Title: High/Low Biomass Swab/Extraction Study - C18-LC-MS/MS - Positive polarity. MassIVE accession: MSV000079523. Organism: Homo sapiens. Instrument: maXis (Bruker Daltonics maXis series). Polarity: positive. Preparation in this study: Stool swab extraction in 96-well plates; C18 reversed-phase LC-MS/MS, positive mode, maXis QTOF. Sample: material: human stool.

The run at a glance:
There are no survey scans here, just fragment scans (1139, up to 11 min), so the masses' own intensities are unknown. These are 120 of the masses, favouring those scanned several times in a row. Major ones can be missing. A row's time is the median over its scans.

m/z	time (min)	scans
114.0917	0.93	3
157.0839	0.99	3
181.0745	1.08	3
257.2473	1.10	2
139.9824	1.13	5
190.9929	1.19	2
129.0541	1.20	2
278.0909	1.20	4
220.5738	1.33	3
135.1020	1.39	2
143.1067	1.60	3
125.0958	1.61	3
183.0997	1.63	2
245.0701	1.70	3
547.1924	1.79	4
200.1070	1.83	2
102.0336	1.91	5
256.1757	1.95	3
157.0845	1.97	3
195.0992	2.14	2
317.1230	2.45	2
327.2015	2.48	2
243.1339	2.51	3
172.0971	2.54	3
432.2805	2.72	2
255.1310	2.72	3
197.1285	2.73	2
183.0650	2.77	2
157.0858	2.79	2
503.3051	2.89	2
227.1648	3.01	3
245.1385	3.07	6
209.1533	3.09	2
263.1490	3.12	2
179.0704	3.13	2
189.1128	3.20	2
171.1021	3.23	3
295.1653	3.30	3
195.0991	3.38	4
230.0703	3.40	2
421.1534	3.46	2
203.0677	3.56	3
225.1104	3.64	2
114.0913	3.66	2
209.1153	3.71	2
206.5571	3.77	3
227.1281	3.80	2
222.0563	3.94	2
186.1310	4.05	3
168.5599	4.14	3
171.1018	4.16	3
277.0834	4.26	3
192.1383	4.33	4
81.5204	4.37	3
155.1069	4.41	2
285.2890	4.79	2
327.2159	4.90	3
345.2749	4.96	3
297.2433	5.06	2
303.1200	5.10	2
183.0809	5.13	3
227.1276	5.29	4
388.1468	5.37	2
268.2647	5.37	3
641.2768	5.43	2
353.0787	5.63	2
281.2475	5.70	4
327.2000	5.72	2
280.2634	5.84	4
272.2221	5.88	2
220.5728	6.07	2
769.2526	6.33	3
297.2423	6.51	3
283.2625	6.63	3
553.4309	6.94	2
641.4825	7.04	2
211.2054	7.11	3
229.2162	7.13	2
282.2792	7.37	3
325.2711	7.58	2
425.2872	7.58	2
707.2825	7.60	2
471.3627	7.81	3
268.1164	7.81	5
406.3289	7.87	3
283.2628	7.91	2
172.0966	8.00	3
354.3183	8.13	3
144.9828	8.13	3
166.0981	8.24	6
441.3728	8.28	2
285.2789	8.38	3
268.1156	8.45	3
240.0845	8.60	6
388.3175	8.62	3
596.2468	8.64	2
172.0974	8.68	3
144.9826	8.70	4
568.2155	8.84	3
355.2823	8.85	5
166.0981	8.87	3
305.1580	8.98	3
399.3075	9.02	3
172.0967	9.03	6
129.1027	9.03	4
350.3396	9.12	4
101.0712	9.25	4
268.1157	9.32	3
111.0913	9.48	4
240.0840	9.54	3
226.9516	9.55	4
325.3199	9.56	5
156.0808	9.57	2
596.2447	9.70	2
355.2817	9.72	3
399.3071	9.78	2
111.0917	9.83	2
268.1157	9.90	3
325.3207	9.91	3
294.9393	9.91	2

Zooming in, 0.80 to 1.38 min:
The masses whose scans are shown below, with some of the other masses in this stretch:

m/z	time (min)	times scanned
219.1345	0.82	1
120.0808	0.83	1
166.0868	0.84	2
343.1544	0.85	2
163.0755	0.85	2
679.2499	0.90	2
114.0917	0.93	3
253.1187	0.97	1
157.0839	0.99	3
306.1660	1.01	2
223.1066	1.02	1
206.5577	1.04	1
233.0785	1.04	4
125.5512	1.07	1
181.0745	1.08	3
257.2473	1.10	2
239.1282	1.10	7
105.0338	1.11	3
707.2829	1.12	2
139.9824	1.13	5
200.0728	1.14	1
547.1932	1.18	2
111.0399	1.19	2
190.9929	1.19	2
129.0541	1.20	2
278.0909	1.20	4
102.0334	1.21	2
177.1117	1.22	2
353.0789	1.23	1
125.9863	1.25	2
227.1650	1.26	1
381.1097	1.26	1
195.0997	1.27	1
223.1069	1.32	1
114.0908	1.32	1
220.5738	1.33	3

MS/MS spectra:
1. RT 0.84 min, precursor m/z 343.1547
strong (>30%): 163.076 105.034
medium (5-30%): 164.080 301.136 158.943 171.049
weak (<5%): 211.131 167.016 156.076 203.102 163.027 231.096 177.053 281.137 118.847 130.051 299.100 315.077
[M+H]+ of C20H22O5; a weak lead is Di(propylene glycol) dibenzoate, CC(COCC(C)OC(=O)c1ccccc1)OC(=O)c1ccccc1 or something close to it. This scan alone may not settle the call. (p = 0.69).
Candidates for C20H22O5 [M+H]+, with the chance of each:
Di(propylene glycol) dibenzoate, CC(COCC(C)OC(=O)c1ccccc1)OC(=O)c1ccccc1 0.39
2-(2-benzoyloxypropoxy)propyl benzoate, CC(COC(=O)c1ccccc1)OCC(C)OC(=O)c1ccccc1 0.08
3-(3-benzoyloxypropoxy)propyl benzoate, O=C(OCCCOCCCOC(=O)c1ccccc1)c1ccccc1 0.06
other 0.47

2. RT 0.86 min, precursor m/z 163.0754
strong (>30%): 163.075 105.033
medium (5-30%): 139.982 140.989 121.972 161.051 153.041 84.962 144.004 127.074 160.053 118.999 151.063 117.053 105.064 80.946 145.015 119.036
Best ion formula, uncertain: C10H11O2+. Possibly formed in the source. Some main peaks are unassigned, so the spectrum may be mixed.

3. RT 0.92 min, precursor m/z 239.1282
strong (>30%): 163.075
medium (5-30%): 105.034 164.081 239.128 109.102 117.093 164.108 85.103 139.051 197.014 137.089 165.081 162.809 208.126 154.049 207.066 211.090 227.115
Ion C13H19O4+, likely [M+H]+ of C13H18O4; structure open. (p = 0.83).
Candidates for C13H18O4 [M+H]+, with the chance of each:
1-(2-hydroxypropoxy)propan-2-yl benzoate, CC(O)COCC(C)OC(=O)c1ccccc1 0.38
1-(1-hydroxypropan-2-yloxy)propan-2-yl benzoate, CC(CO)OCC(C)OC(=O)c1ccccc1 0.08
other 0.54

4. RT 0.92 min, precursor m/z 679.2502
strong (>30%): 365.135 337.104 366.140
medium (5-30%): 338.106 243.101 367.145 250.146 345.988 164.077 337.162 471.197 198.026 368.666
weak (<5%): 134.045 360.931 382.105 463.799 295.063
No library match. No confident formula.

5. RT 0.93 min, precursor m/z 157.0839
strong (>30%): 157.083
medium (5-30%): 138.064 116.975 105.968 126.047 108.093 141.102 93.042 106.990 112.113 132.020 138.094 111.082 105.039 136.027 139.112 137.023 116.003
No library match. No confident formula.

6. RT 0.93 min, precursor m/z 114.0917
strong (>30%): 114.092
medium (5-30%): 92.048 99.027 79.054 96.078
The ion is C6H12NO+.

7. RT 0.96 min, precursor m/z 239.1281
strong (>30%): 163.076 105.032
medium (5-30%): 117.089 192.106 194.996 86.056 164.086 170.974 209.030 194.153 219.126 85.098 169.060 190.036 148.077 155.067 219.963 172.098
Best ion formula, uncertain: C13H19O4+. Some main peaks are unassigned, so the spectrum may be mixed.

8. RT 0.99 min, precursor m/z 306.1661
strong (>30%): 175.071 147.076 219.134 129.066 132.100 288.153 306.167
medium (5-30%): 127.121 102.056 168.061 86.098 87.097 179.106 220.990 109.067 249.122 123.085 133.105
Best ion formula, uncertain: C12H24N3O6+.

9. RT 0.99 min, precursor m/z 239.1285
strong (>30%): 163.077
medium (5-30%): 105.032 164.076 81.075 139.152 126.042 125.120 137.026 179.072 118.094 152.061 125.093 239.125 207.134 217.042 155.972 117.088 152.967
Fragments: 163.077 C10H11O2+, 105.032 C7H5O+. Ion C13H19O4+, likely [M+H]+ of C13H18O4; structure open. (p = 0.81).
Candidates for C13H18O4 [M+H]+, with the chance of each:
1-(2-hydroxypropoxy)propan-2-yl benzoate, CC(O)COCC(C)OC(=O)c1ccccc1 0.20
1-(1-hydroxypropan-2-yloxy)propan-2-yl benzoate, CC(CO)OCC(C)OC(=O)c1ccccc1 0.04
other 0.76

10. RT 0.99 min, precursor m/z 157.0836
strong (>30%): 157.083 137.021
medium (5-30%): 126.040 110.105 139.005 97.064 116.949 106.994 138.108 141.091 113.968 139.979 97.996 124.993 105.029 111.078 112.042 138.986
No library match. No confident formula. Precursor loses CH5N to 126.040, CH2O2 to 111.078.

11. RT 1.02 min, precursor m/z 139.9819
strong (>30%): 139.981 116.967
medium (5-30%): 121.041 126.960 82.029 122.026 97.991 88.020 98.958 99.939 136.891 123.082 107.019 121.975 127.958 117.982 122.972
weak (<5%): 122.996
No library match. No confident formula.

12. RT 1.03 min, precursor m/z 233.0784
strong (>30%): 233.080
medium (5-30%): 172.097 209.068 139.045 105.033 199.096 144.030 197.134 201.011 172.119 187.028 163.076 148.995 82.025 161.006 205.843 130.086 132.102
Best ion formula, uncertain: C11H14NaO4+. This ion alone may not settle the call.

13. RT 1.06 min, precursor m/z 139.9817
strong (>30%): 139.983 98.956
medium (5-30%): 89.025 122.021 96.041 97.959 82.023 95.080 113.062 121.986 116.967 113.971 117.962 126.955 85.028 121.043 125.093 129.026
Likely inorganic or metal-containing ion. This scan alone may not settle the call. (p = 0.68)

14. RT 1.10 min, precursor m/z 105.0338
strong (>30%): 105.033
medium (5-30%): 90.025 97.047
Best ion formula, uncertain: C7H5O+. This scan alone may not settle the call.

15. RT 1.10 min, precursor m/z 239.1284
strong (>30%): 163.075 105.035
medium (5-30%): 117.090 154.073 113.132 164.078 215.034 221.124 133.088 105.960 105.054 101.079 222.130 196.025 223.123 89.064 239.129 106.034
Ion C13H19O4+, likely [M+H]+ of C13H18O4; structure open. (p = 0.78).
Candidates for C13H18O4 [M+H]+, with the chance of each:
1-(2-hydroxypropoxy)propan-2-yl benzoate, CC(O)COCC(C)OC(=O)c1ccccc1 0.38
1-(1-hydroxypropan-2-yloxy)propan-2-yl benzoate, CC(CO)OCC(C)OC(=O)c1ccccc1 0.09
other 0.53

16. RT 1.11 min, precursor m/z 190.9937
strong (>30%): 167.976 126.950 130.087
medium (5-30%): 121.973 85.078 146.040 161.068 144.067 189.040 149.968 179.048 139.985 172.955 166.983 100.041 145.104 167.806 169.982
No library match. No confident formula.

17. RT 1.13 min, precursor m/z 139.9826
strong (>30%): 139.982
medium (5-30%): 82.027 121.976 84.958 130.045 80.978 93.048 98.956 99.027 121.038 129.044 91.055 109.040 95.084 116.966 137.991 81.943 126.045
Likely inorganic or metal-containing ion. This scan alone may not settle the call. (p = 0.75)

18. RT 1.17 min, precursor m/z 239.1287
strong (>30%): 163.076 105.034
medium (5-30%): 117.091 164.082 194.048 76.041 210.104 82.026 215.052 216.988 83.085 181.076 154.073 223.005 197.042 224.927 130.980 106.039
Ion C13H19O4+, likely [M+H]+ of C13H18O4; structure open. (p = 0.78).
Candidates for C13H18O4 [M+H]+, with the chance of each:
1-(2-hydroxypropoxy)propan-2-yl benzoate, CC(O)COCC(C)OC(=O)c1ccccc1 0.30
1-(1-hydroxypropan-2-yloxy)propan-2-yl benzoate, CC(CO)OCC(C)OC(=O)c1ccccc1 0.07
other 0.63

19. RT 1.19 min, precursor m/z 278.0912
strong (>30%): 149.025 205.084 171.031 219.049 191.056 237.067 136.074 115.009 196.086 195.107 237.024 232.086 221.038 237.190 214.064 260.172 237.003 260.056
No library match. Candidate ion formulas, none certain: C16H12N3O2+ 0.09. Precursor loses CH2O2 to 232.086.

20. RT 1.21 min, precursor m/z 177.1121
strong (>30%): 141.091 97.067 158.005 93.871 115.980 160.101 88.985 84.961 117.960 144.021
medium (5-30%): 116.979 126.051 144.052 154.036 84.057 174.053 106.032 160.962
Best ion formula, uncertain: C8H17O4+. Some main peaks are unassigned, so the spectrum may be mixed.

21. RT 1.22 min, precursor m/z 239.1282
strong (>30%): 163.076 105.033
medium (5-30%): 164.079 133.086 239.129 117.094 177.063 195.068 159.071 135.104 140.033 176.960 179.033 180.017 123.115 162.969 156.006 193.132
Best ion formula, uncertain: C13H19O4+. (p = 0.64)

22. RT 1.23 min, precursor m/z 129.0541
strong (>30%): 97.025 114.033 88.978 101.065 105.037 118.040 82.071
Best ion formula, uncertain: C6H9O3+. This scan alone may not settle the call. Some main peaks are unassigned, so the spectrum may be mixed.

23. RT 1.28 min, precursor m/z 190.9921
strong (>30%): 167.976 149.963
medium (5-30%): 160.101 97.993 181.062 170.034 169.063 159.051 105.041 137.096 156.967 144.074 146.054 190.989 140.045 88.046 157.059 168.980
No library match. No confident formula.

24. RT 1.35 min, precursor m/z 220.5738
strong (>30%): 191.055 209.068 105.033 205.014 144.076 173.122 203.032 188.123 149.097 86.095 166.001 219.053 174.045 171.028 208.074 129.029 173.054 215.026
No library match. No confident formula.

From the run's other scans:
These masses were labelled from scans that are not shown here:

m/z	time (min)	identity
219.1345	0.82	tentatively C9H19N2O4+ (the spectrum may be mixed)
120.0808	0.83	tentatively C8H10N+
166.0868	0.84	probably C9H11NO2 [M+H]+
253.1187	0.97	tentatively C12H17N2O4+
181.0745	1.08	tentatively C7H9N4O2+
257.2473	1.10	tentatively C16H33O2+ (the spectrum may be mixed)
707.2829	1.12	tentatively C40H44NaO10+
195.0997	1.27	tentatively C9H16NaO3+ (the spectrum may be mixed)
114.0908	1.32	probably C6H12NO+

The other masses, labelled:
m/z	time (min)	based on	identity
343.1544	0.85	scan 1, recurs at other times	tentatively Di(propylene glycol) dibenzoate or an isomer, C20H22O5 [M+H]+, usually a lab contaminant (perhaps background, or a peak's tail)
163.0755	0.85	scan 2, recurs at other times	tentatively C10H11O2+ (the spectrum may be mixed) (perhaps background, or a peak's tail)
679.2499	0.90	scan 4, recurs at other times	not assigned (perhaps background, or a peak's tail)
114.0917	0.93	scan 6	probably C6H12NO+
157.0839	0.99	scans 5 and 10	not assigned
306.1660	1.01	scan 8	tentatively C12H24N3O6+
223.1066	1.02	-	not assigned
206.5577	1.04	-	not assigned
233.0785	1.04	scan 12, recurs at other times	tentatively C11H14NaO4+ (perhaps background, or a peak's tail)
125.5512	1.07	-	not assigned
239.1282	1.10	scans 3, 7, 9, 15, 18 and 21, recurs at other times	probably C13H18O4 [M+H]+ (perhaps background, or a peak's tail)
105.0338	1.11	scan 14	tentatively C7H5O+
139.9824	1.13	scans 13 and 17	probably an inorganic or metal-containing ion
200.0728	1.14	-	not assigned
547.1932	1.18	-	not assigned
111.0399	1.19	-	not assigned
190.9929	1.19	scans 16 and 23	not assigned
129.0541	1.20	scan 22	tentatively C6H9O3+ (the spectrum may be mixed)
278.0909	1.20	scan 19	not assigned
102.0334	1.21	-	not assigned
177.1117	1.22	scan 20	tentatively C8H17O4+ (the spectrum may be mixed)
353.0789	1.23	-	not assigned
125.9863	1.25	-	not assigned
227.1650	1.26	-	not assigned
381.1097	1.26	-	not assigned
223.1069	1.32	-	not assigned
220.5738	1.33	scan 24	not assigned